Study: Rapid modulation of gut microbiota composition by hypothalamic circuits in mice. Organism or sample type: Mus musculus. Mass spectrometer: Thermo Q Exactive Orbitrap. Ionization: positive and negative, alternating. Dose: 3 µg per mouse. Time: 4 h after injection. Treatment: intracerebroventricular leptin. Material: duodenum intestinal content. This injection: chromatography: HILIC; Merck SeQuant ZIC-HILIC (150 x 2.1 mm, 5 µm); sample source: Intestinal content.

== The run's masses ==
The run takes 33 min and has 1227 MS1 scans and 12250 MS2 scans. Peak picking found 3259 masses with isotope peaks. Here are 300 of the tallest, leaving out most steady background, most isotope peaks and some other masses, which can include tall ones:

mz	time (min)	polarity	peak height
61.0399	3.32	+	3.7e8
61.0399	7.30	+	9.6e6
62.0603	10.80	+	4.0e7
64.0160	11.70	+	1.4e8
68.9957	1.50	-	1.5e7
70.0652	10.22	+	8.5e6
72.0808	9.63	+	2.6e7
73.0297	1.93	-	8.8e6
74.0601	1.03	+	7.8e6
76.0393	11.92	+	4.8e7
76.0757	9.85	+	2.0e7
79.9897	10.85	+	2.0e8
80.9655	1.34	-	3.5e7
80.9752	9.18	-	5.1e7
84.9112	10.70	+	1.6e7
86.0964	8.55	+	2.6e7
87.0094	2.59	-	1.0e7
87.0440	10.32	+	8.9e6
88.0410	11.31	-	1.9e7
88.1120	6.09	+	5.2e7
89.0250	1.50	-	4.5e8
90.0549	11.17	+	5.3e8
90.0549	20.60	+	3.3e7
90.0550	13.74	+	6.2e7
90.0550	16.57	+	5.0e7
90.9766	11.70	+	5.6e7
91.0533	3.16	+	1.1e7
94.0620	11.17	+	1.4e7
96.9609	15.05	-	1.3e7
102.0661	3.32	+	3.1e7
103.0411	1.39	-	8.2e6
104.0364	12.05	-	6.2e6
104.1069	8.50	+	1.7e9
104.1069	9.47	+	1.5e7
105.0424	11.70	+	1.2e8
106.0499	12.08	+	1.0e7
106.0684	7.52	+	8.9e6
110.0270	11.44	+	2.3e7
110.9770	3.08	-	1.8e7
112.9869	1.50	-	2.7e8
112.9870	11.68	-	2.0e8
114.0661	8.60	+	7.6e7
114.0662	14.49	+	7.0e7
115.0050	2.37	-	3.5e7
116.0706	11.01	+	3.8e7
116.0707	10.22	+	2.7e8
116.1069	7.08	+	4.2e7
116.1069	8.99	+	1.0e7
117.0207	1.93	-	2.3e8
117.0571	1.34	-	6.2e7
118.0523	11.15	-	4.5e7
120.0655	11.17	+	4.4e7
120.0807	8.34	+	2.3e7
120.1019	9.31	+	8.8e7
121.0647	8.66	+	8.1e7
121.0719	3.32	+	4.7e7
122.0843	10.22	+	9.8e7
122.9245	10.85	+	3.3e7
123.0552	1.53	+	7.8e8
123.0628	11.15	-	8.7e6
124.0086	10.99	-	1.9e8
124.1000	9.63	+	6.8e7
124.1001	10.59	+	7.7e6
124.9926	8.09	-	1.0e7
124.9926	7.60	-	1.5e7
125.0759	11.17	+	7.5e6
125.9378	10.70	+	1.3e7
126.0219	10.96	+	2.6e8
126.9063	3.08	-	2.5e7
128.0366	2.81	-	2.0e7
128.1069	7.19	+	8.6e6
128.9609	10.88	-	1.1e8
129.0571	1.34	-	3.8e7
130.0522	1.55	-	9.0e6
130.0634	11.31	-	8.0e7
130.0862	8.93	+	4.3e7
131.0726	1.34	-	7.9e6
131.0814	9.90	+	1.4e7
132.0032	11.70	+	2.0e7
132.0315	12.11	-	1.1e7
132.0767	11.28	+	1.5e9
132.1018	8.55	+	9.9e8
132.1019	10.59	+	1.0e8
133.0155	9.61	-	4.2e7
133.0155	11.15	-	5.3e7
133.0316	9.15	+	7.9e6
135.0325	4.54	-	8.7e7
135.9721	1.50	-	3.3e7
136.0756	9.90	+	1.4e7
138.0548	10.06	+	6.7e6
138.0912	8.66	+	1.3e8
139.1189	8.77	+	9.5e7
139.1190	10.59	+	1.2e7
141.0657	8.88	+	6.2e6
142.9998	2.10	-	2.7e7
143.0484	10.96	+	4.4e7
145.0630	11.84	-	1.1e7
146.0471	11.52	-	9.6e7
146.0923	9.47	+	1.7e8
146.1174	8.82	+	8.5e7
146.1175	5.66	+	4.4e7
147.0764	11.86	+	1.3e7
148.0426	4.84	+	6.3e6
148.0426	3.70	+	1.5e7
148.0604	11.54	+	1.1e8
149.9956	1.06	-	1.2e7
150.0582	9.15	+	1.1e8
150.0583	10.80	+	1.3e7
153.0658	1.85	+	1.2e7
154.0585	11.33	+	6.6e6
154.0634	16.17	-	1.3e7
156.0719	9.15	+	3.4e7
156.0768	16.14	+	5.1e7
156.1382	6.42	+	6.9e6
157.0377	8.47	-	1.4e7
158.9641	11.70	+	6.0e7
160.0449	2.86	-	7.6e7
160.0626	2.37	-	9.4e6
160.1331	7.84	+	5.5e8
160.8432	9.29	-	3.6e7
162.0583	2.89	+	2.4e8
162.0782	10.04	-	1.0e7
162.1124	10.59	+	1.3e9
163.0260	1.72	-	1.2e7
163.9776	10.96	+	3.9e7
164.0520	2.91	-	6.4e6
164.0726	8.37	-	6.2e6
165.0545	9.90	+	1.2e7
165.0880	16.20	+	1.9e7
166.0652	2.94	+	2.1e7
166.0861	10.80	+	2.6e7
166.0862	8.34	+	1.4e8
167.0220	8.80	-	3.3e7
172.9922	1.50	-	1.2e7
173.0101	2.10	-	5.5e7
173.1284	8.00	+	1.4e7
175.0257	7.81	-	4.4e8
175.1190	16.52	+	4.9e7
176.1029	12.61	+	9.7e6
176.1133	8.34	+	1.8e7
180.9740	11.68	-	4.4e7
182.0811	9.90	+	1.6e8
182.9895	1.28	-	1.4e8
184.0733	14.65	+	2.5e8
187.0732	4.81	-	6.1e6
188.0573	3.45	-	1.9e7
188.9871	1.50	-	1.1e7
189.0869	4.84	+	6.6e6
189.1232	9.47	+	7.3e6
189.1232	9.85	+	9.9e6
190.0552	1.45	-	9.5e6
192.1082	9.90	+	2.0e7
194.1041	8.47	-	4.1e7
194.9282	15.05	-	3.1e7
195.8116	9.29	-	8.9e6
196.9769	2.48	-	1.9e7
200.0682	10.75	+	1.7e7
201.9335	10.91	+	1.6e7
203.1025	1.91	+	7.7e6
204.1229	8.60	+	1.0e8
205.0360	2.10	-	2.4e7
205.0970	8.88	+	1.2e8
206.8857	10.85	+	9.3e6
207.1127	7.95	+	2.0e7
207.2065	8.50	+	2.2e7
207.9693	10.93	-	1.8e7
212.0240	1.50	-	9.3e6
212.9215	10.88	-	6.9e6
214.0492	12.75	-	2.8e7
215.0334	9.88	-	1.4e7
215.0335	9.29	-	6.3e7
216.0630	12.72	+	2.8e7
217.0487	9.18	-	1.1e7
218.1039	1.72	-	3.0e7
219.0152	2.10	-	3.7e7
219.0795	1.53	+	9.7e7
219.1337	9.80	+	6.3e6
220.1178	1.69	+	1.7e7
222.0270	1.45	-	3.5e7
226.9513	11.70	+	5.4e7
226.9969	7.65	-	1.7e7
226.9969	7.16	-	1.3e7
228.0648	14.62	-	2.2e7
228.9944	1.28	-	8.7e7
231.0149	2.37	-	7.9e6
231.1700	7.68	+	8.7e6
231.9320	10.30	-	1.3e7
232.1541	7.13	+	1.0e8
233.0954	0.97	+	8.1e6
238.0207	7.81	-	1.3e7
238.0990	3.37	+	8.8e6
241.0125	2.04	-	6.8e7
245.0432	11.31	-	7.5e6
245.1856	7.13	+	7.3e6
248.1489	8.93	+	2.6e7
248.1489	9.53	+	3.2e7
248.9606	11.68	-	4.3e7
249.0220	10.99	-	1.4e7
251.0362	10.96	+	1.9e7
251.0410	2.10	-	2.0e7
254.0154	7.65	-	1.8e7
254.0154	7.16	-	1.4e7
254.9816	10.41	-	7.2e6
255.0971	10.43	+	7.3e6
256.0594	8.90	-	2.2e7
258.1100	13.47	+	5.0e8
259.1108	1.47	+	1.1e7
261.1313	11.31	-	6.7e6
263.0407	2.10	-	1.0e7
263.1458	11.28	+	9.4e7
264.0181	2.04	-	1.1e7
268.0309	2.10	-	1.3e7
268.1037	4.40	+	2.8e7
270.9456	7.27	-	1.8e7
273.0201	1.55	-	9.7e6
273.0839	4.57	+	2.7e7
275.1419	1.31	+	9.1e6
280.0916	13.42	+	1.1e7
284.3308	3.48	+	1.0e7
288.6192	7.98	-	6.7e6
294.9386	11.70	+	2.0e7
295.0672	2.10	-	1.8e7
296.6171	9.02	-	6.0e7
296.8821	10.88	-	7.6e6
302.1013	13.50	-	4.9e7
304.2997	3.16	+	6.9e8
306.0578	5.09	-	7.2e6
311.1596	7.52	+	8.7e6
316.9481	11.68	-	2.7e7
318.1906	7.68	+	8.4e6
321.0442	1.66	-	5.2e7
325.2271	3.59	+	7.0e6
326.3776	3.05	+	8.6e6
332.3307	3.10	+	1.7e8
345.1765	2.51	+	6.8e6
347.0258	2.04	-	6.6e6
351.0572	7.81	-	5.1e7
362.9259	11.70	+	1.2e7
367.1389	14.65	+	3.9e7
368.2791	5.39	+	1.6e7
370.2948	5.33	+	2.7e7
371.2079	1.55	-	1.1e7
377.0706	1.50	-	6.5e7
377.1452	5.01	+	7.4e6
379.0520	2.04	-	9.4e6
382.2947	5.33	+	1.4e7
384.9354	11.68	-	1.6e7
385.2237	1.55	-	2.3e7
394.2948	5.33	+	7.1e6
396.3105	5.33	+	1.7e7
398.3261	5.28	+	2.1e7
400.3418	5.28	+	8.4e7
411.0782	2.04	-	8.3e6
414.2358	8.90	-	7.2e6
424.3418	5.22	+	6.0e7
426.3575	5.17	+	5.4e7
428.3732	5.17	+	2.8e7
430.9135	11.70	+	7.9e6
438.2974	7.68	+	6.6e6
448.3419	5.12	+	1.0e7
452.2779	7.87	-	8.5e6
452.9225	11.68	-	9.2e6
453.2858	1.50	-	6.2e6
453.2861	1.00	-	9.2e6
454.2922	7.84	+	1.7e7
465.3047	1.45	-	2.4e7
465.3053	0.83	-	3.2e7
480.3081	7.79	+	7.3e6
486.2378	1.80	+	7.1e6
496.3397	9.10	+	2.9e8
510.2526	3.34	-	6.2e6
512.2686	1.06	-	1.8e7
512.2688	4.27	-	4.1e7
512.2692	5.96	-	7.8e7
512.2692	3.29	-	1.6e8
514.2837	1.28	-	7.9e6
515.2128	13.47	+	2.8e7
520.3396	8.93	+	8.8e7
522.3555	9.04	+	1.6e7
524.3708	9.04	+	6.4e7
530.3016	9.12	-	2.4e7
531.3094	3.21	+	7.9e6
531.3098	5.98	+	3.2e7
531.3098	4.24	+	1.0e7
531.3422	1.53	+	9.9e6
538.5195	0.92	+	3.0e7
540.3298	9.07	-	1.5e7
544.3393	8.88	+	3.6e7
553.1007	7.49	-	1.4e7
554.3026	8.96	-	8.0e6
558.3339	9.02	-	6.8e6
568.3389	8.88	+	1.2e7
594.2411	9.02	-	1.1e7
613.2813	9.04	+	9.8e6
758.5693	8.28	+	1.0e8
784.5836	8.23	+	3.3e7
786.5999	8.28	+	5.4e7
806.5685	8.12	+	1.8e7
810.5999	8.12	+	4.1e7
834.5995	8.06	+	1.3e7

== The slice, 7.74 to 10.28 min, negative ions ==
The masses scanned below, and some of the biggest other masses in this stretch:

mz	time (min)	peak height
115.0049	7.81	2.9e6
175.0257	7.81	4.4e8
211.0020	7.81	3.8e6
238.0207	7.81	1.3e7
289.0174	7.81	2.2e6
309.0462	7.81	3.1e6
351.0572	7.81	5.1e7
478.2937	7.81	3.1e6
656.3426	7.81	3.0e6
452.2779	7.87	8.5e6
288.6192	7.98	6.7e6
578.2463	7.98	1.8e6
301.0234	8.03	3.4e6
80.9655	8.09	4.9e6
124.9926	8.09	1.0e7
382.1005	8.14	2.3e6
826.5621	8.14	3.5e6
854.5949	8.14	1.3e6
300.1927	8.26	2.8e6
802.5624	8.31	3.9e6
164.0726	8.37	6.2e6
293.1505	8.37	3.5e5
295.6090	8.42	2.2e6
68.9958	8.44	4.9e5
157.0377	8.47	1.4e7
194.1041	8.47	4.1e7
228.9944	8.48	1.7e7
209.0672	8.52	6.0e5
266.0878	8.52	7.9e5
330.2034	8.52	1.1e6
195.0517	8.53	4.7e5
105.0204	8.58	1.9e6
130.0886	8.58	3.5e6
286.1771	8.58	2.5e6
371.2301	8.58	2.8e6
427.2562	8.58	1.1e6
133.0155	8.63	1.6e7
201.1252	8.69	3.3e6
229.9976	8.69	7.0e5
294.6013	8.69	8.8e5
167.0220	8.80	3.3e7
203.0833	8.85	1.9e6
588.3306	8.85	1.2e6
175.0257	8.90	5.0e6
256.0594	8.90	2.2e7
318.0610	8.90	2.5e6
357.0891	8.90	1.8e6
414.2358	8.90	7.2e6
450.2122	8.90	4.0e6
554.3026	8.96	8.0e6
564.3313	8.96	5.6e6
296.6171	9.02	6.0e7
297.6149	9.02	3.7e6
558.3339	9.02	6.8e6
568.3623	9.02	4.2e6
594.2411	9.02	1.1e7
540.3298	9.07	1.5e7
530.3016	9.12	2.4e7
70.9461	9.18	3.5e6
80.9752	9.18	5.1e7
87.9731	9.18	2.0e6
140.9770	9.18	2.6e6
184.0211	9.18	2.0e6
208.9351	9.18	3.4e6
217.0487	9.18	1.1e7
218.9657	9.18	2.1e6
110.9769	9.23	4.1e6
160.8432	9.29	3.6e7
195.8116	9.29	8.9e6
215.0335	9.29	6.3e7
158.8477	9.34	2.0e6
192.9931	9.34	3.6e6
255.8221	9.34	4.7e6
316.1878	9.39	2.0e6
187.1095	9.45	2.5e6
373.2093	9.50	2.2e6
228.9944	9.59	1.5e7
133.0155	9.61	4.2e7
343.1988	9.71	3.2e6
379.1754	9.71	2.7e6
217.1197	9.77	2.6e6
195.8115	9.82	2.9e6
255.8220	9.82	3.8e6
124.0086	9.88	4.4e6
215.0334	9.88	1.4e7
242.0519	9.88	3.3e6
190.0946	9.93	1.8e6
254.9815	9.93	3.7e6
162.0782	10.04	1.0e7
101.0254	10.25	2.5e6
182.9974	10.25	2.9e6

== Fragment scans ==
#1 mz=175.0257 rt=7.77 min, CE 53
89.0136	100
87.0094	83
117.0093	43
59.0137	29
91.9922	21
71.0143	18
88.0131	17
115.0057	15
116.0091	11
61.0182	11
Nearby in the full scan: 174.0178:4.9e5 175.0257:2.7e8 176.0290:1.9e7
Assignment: Best ion formula, uncertain: C6H7O6-. Much of the strong signal is not assigned to this ion.

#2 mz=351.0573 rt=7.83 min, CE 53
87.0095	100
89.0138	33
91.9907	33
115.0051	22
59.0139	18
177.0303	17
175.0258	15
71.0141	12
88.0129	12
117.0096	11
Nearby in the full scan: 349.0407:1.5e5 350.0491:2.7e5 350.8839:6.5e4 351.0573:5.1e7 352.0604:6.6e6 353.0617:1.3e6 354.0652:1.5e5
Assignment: Best ion formula, uncertain: C12H15O12-.
Fragment ions:
  m/z 59.0139 C2H3O2-
  m/z 71.0141 C3H3O2-
  m/z 87.0095 C3H3O3-
  m/z 175.0258 C6H7O6-
Chance of each structure for C6H8O6 [2M-H]-:
  Ascorbic acid, O=C1OC(C(O)CO)C(O)=C1O (0.11)
  2-oxopropanoyl 2,3-dihydroxypropanoate, CC(=O)C(=O)OC(=O)C(O)CO (0.06)
  5-dehydro-4-deoxy-glucuronic acid, O=CC(O)C(O)CC(=O)C(=O)O (0.04)
  4,5,6-trihydroxy-2,3-dioxohexanal, O=CC(=O)C(=O)C(O)C(O)CO (in silico) (0.03)
  other (0.76)

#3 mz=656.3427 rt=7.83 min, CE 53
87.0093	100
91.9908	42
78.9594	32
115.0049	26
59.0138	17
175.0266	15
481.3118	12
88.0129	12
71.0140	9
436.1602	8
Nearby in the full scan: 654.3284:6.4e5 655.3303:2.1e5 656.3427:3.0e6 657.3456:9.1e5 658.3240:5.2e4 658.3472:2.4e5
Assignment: Low-mass fragments fit 87.0093 C3H3O3-, 71.0140 C3H3O2-, 59.0138 C2H3O2-.

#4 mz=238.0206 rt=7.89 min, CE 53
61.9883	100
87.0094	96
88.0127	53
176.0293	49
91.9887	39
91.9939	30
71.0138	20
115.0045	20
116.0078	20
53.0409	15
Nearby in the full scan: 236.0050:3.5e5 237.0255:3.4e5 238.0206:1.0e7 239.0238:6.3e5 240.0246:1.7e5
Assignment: Elutes with scan 1, and the two masses fit one molecule, C6H8O6, as [M-H]- there and [M+NO3]- here. Without that clue: Neutral losses: C6H8O6 to 61.9883.

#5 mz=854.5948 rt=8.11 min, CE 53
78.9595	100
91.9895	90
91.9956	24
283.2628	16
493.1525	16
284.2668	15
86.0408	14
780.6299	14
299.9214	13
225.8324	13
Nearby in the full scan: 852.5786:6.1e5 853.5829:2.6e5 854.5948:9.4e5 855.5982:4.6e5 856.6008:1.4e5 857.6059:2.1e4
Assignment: Likely formula C46H84NO8P ([M+HCOO]-, ion C47H85NO10P-). This scan alone may not settle the call.
Fragment ions:
  m/z 78.9595 O3P-

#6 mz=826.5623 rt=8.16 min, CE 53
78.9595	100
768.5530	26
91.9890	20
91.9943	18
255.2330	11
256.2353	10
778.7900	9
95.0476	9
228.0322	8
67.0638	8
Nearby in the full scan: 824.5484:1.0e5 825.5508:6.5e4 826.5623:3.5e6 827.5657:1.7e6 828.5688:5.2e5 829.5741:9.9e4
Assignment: Best ion formula, uncertain: C45H81NO10P-. This scan alone may not settle the call.
Fragment ions:
  m/z 78.9595 O3P-
  m/z 255.2330 C16H31O2-

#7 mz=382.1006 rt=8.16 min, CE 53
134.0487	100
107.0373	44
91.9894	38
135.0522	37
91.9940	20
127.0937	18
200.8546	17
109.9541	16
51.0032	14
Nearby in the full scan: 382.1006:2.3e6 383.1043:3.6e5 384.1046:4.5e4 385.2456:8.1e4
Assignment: The ion is C14H16N5O8-. Likely class: Purine nucleosides. This scan alone may not settle the call.
Fragment ions:
  m/z 107.0373 C4H3N4-
  m/z 134.0487 C7H6N2O-•
Chance of each structure for C14H17N5O8 [M-H]-:
  S-N6-succinyladenosine, O=C(O)CC(Nc1ncnc2c1ncn2C1OC(CO)C(O)C1O)C(=O)O (0.34)
  other (0.66)

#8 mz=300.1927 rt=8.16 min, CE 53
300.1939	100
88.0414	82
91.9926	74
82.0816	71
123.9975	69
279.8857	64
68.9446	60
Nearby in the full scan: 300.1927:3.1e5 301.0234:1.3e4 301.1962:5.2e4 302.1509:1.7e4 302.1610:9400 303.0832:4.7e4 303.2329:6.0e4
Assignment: The ion is C14H26N3O4-. This scan alone may not settle the call. Much of the strong signal is not assigned to this ion.

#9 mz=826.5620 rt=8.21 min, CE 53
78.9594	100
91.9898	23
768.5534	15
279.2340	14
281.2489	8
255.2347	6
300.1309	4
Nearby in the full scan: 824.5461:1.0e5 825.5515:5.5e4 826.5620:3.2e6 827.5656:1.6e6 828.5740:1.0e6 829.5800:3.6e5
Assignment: Best ion formula, uncertain: C45H81NO10P-. This scan alone may not settle the call.
Fragment ions:
  m/z 78.9594 O3P-
  m/z 279.2340 C18H31O2-
  m/z 281.2489 C18H33O2-
  m/z 768.5534 C43H79NO8P- (loss of C2H2O2)

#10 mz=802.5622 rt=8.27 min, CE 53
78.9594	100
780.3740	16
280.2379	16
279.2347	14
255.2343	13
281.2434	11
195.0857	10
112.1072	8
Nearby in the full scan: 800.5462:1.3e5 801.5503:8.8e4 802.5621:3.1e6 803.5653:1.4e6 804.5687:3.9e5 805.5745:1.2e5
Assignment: Likely formula C42H80NO8P ([M+HCOO]-, ion C43H81NO10P-). This scan alone may not settle the call.
Fragment ions:
  m/z 78.9594 O3P-

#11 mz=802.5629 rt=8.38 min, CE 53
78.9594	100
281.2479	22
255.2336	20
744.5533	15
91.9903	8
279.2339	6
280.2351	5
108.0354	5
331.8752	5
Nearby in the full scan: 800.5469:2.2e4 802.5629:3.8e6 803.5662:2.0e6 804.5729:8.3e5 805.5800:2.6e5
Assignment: Likely formula C42H80NO8P ([M+HCOO]-, ion C43H81NO10P-). Likely class: Glycerophospholipids. This scan alone may not settle the call.
Fragment ions:
  m/z 78.9594 O3P-
  m/z 255.2336 C16H31O2-
  m/z 279.2339 C18H31O2-
  m/z 281.2479 C18H33O2-
  m/z 744.5533 C41H79NO8P- (loss of C2H2O2)

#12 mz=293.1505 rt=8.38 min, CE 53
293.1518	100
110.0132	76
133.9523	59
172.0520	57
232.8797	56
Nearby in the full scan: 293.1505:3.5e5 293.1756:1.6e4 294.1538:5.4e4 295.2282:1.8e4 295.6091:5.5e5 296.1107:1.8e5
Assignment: Best ion formula, uncertain: C15H21N2O4-.

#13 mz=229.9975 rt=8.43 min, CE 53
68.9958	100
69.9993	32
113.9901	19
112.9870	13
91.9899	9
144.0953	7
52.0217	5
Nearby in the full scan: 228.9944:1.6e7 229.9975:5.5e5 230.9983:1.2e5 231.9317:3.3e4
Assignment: Best ion formula, uncertain: C4H3F6O4-. The selected precursor is its M+1 isotope peak.

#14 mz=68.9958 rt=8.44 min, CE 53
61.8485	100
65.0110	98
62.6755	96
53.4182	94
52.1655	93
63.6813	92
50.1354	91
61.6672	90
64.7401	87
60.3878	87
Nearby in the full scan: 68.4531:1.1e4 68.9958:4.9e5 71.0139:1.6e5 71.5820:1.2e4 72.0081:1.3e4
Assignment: Reads as inorganic or metal-containing ion.

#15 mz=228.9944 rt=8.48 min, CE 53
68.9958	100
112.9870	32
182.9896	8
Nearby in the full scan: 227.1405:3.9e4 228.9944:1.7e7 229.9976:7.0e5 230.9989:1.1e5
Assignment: Best ion formula, uncertain: C4H3F6O4-.
Fragment ions:
  m/z 68.9958 CF3-
  m/z 182.9896 C3HF6O2- (loss of CH2O2)

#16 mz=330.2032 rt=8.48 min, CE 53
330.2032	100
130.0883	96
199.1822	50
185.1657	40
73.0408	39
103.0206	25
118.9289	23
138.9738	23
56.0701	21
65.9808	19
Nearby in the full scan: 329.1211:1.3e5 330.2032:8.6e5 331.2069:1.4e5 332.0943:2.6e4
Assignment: Best ion formula, uncertain: C15H28N3O5-. This scan alone may not settle the call.
Fragment ions:
  m/z 73.0408 C2H5N2O-
  m/z 130.0883 C6H12NO2-
  m/z 185.1657 C10H21N2O-
  m/z 199.1822 C11H23N2O-
  m/z 330.2032 precursor
Chance of each structure for C15H29N3O5 [M-H]-:
  Ser-Ile-Leu, CCC(C)C(NC(=O)C(N)CO)C(=O)NC(CC(C)C)C(=O)O (0.11)
  Ser-Ile-Ile, CCC(C)C(NC(=O)C(NC(=O)C(N)CO)C(C)CC)C(=O)O (0.06)
  Thr-Val-Leu, CC(C)CC(NC(=O)C(NC(=O)C(N)C(C)O)C(C)C)C(=O)O (0.05)
  Ser-Leu-Leu, CC(C)CC(NC(=O)C(CC(C)C)NC(=O)C(N)CO)C(=O)O (0.05)
  Ile-Ser-Ile, CCC(C)C(N)C(=O)NC(CO)C(=O)NC(C(=O)O)C(C)CC (0.04)
  other (0.69)

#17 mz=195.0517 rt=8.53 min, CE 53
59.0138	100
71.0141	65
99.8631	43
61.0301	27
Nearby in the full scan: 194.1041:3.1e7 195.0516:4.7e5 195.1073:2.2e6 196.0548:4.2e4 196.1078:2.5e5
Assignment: Best ion formula, uncertain: C6H11O7-. This ion alone may not settle the call. The spectrum may be mixed.
Fragment ions:
  m/z 59.0138 C2H3O2-
  m/z 61.0301 C2H5O2-
  m/z 71.0141 C3H3O2-

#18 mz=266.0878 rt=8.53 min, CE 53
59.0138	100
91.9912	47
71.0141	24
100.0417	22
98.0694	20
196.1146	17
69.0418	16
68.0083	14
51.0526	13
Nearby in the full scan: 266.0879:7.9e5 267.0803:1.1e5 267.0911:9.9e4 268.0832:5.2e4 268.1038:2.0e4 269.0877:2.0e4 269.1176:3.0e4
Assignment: Best ion formula, uncertain: C9H16NO8-. This scan alone may not settle the call.
Fragment ions:
  m/z 59.0138 C2H3O2-
  m/z 71.0141 C3H3O2-

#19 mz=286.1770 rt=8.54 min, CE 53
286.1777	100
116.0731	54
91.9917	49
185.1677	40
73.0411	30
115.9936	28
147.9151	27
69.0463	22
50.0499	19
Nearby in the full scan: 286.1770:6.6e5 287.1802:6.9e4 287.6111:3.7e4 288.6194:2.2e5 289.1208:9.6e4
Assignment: The ion is C13H24N3O4-. This scan alone may not settle the call.

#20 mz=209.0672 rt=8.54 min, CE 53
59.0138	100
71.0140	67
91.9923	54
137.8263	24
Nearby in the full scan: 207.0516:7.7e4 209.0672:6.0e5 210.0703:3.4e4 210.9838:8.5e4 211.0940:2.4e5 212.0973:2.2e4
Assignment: Likely formula C7H14O7 ([M-H]-, ion C7H13O7-).
Fragment ions:
  m/z 59.0138 C2H3O2-
  m/z 71.0140 C3H3O2-

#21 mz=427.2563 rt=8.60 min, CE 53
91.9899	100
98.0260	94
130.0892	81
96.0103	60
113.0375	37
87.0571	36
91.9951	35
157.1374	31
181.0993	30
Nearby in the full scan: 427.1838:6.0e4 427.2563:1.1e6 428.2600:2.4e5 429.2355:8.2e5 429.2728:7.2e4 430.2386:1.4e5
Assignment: The ion is C20H35N4O6-. This scan alone may not settle the call.

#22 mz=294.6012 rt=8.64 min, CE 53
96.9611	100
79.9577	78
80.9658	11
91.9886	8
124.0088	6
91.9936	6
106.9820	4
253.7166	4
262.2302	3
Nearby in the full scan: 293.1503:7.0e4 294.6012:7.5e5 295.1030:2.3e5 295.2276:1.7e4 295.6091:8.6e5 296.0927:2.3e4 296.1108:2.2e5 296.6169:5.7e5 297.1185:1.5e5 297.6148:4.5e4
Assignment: Reads as inorganic or metal-containing ion.

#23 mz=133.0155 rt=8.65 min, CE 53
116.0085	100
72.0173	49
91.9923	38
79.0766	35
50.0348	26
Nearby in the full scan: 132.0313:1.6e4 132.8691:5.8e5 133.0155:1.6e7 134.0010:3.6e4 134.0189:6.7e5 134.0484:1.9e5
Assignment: Best ion formula, uncertain: C5HN4O-. This scan alone may not settle the call. Much of the strong signal is not assigned to this ion.

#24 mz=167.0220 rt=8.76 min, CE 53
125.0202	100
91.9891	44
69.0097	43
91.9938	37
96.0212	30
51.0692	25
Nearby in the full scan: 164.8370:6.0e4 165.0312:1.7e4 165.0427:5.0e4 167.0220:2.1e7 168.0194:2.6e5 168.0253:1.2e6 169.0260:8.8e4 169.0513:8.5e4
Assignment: Neutral losses: C2H5NO2 to 91.9891. Low-mass fragments fit 69.0097 C2HN2O-.

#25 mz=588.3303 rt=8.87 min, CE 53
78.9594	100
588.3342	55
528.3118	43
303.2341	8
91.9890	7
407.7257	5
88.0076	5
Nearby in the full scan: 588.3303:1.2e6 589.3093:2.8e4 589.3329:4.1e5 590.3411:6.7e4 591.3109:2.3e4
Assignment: Tentatively the lipid LPC 20:4 (C28H50NO7P, [M+HCOO]-).
Fragment ions:
  m/z 78.9594 O3P-
  m/z 303.2341 C20H31O2-
  m/z 588.3342 precursor

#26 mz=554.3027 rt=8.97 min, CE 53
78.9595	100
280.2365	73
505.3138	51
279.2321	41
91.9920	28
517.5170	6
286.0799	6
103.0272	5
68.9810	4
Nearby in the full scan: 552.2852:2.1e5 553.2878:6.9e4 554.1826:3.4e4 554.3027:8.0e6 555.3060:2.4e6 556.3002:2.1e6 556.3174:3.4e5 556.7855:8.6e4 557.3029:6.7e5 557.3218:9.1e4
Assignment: Best ion formula, uncertain: C26H50ClNO7P-. This scan alone may not settle the call.

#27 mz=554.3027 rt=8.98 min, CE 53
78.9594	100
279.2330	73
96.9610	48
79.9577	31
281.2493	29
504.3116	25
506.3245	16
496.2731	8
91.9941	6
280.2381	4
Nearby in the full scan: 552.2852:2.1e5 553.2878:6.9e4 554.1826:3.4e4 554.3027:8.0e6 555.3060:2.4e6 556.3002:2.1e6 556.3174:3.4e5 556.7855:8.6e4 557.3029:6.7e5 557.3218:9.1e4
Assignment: Tentatively the lipid LPC 18:2 (C26H50NO7P, [M+Cl]-). This scan alone may not settle the call.
Fragment ions:
  m/z 279.2330 C18H31O2-
  m/z 281.2493 C18H33O2-

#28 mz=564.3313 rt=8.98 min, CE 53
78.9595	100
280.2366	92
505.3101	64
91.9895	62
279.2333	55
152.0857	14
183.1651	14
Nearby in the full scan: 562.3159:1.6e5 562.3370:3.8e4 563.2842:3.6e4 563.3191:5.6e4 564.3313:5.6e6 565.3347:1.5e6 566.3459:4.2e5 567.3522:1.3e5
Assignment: Appears at about the same time as scan 27, and together they fit one molecule, C26H50NO7P, as [M+Cl]- there and [M+HCOO]- here. Tentatively the lipid LPC 18:2 (C26H50NO7P, [M+HCOO]-).
Fragment ions:
  m/z 78.9595 O3P-
  m/z 279.2333 C18H31O2-

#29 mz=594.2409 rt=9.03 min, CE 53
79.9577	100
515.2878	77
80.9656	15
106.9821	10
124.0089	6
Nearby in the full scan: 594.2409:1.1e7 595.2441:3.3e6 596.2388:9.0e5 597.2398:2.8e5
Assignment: Likely formula C26H45NO10S2 ([M-H]-, ion C26H44NO10S2-).
Fragment ions:
  m/z 80.9656 HO3S-
  m/z 515.2878 C26H43O10- (loss of HNS2)
Chance of each structure for C26H45NO10S2 [M-H]-:
  3-Sulfocholyltaurine, CC(CCC(=O)NCCS(=O)(=O)O)C1CCC2C3C(O)CC4CC(OS(=O)(=O)O)CCC4(C)C3CC(O)C12C (0.08)
  CC(CCC(=O)NCCS(=O)(=O)O)C1CCC2C3C(OS(=O)(=O)O)C(O)C4CC(O)CCC4(C)C3CCC12C (0.06)
  other (0.86)

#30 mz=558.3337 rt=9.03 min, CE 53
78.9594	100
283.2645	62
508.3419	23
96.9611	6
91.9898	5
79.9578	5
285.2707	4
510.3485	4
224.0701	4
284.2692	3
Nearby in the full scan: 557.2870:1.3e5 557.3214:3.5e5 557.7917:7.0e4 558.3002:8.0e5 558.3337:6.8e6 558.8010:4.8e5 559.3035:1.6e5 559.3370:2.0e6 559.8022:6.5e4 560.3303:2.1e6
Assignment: Tentatively the lipid LPC 18:0 (C26H54NO7P, [M+Cl]-).
Fragment ions:
  m/z 283.2645 C18H35O2-

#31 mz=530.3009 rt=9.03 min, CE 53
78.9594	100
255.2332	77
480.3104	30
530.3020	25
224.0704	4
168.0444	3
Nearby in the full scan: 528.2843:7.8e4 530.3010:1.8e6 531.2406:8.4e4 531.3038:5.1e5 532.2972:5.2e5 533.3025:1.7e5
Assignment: Likely the lipid LPC 16:0 (C24H50NO7P, [M+Cl]-).
Fragment ions:
  m/z 255.2332 C16H31O2-
  m/z 530.3020 precursor

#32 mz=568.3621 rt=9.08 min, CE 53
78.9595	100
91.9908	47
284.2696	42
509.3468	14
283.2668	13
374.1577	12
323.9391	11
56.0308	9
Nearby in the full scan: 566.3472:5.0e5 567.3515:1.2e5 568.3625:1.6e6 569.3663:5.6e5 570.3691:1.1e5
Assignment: Comes out with scan 30, and the two masses fit one molecule, C26H54NO7P, as [M+Cl]- there and [M+HCOO]- here. Likely the lipid LPC 18:0 (C26H54NO7P, [M+HCOO]-). This scan alone may not settle the call.
Fragment ions:
  m/z 78.9595 O3P-
  m/z 374.1577 C13H29NO9P-

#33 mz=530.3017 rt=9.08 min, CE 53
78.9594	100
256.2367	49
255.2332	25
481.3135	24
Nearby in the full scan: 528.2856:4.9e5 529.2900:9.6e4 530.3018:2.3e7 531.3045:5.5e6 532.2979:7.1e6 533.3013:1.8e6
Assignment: Tentatively the lipid LPC 16:0 (C24H50NO7P, [M+Cl]-).
Fragment ions:
  m/z 255.2332 C16H31O2-

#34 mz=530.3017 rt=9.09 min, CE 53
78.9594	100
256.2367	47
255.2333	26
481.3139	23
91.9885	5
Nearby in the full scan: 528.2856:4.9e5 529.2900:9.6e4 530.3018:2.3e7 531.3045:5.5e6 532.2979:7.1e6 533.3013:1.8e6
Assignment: Tentatively the lipid LPC 16:0 (C24H50NO7P, [M+Cl]-).
Fragment ions:
  m/z 255.2333 C16H31O2-

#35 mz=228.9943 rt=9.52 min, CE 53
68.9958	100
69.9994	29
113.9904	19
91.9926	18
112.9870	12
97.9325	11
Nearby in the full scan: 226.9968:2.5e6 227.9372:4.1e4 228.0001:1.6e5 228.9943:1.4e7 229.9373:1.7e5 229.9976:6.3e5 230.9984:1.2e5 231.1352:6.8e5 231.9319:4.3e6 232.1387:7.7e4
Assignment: Best ion formula, uncertain: C4H3F6O4-. This scan alone may not settle the call.
Fragment ions:
  m/z 68.9958 CF3-

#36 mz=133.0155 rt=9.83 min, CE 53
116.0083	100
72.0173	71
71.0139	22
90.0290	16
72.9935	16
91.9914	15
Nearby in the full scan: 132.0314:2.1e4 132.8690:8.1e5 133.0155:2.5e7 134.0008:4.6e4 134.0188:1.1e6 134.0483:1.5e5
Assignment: Best ion formula, uncertain: C5HN4O-. This scan alone may not settle the call. Much of the strong signal is not assigned to this ion.

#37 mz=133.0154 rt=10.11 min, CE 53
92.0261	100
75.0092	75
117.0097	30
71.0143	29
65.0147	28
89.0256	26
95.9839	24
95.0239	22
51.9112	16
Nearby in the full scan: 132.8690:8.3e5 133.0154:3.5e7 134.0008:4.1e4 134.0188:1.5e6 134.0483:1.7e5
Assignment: Best ion formula, uncertain: C5HN4O-. This scan alone may not settle the call. Much of the strong signal is not assigned to this ion.

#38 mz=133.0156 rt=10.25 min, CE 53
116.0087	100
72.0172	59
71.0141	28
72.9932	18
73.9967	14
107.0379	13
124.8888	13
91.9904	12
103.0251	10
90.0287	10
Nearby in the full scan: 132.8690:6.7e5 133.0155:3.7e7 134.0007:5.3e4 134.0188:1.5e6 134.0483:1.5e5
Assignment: Best ion formula, uncertain: C5HN4O-. This scan alone may not settle the call. Much of the strong signal is not assigned to this ion.

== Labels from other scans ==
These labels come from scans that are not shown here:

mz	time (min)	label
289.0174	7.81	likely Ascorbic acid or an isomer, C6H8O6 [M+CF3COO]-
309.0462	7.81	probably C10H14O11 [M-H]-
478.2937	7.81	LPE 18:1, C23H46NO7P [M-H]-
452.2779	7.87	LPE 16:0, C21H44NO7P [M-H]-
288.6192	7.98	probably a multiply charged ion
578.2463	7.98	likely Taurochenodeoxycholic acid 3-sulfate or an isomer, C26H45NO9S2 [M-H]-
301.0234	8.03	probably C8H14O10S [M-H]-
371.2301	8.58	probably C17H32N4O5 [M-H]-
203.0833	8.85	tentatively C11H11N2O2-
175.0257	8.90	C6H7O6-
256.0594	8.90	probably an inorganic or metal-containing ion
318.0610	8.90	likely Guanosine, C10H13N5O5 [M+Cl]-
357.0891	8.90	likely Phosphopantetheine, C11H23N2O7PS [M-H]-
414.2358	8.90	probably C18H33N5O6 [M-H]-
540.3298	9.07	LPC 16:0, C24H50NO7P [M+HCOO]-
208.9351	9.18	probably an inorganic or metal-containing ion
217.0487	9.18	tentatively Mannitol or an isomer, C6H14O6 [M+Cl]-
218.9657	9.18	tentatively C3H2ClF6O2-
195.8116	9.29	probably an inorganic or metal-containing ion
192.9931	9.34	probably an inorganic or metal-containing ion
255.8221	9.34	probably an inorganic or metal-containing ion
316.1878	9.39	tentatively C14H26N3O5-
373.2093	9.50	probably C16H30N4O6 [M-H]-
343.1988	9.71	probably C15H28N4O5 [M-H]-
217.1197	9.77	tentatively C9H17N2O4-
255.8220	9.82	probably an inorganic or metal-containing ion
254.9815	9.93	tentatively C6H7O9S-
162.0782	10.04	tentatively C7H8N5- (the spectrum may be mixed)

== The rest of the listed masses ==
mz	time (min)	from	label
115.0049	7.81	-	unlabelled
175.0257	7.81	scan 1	tentatively C6H7O6- (the spectrum may be mixed)
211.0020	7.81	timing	probably [M+Cl]- of the molecule that gives 289.0174 (likely Ascorbic acid or an isomer)
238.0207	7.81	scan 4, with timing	probably [M+NO3]- of the molecule that gives 289.0174 (likely Ascorbic acid or an isomer)
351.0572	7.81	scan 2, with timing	probably [2M-H]- of the molecule that gives 289.0174 (likely Ascorbic acid or an isomer)
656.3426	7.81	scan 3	unlabelled
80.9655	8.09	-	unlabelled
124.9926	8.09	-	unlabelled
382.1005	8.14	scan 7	probably C14H16N5O8-
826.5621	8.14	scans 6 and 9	tentatively C45H81NO10P-
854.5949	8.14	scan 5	probably C46H84NO8P [M+HCOO]-
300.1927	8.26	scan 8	probably C14H26N3O4- (the spectrum may be mixed)
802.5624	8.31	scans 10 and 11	probably C42H80NO8P [M+HCOO]-
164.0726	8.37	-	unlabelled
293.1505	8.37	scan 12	tentatively C15H21N2O4-
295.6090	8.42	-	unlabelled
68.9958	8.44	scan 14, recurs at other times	probably an inorganic or metal-containing ion (perhaps background, or a peak's tail)
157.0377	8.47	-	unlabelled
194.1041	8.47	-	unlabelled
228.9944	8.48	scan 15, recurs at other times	tentatively C4H3F6O4- (perhaps background, or a peak's tail)
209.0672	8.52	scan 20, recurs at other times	probably C7H14O7 [M-H]- (perhaps background, or a peak's tail)
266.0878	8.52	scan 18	tentatively C9H16NO8-
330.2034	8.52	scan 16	tentatively C15H28N3O5-
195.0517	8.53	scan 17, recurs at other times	tentatively C6H11O7- (the spectrum may be mixed) (perhaps background, or a peak's tail)
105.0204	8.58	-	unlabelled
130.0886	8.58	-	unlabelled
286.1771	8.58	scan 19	probably C13H24N3O4-
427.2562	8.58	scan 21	probably C20H35N4O6-
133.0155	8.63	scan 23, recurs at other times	tentatively C5HN4O- (the spectrum may be mixed) (perhaps background, or a peak's tail)
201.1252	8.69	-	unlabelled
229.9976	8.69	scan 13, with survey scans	probably an isotope peak of 226.9968
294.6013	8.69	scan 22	probably an inorganic or metal-containing ion
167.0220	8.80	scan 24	unlabelled
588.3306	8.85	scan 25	tentatively LPC 20:4, C28H50NO7P [M+HCOO]-
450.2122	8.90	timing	probably [M+Cl]- of the molecule that gives 414.2358 (C18H33N5O6)
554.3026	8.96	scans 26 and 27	tentatively LPC 18:2, C26H50NO7P [M+Cl]-
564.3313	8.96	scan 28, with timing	probably [M+HCOO]- of the molecule that gives 554.3026 (tentatively LPC 18:2)
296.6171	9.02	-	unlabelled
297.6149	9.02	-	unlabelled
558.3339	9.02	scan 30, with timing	probably [M+Cl]- of the molecule that gives 568.3623 (likely LPC 18:0)
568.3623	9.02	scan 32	likely LPC 18:0, C26H54NO7P [M+HCOO]-
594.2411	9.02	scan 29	probably C26H45NO10S2 [M-H]-
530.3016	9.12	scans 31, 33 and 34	likely LPC 16:0, C24H50NO7P [M+Cl]-
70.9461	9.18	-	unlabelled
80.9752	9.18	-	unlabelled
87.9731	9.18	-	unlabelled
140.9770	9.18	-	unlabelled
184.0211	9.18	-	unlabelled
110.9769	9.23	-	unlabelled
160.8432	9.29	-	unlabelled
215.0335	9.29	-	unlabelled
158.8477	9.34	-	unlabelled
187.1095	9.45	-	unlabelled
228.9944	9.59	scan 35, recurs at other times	tentatively C4H3F6O4- (perhaps background, or a peak's tail)
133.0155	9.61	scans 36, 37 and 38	tentatively C5HN4O- (the spectrum may be mixed)
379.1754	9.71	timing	probably [M+Cl]- of the molecule that gives 343.1988 (C15H28N4O5)
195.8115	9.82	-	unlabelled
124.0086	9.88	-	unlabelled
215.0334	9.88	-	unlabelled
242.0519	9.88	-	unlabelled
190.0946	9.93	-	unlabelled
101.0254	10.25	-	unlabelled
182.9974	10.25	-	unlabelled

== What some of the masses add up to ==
- At 7.81 min, 4 masses probably come from one molecule, likely Ascorbic acid or an isomer (C6H8O6): 289.0174 [M+CF3COO]-, 211.0020 [M+Cl]-, 238.0207 [M+NO3]- and 351.0572 [2M-H]-.
- At 8.90 min, 2 masses probably come from one molecule, C18H33N5O6: 414.2358 [M-H]- and 450.2122 [M+Cl]-.
- At 8.96 min, 2 masses probably come from one molecule, tentatively LPC 18:2 (C26H50NO7P): 554.3026 [M+Cl]- and 564.3313 [M+HCOO]-.
- At 9.02 min, 2 masses probably come from one molecule, likely LPC 18:0 (C26H54NO7P): 568.3623 [M+HCOO]- and 558.3339 [M+Cl]-.
- At 9.71 min, 2 masses probably come from one molecule, C15H28N4O5: 343.1988 [M-H]- and 379.1754 [M+Cl]-.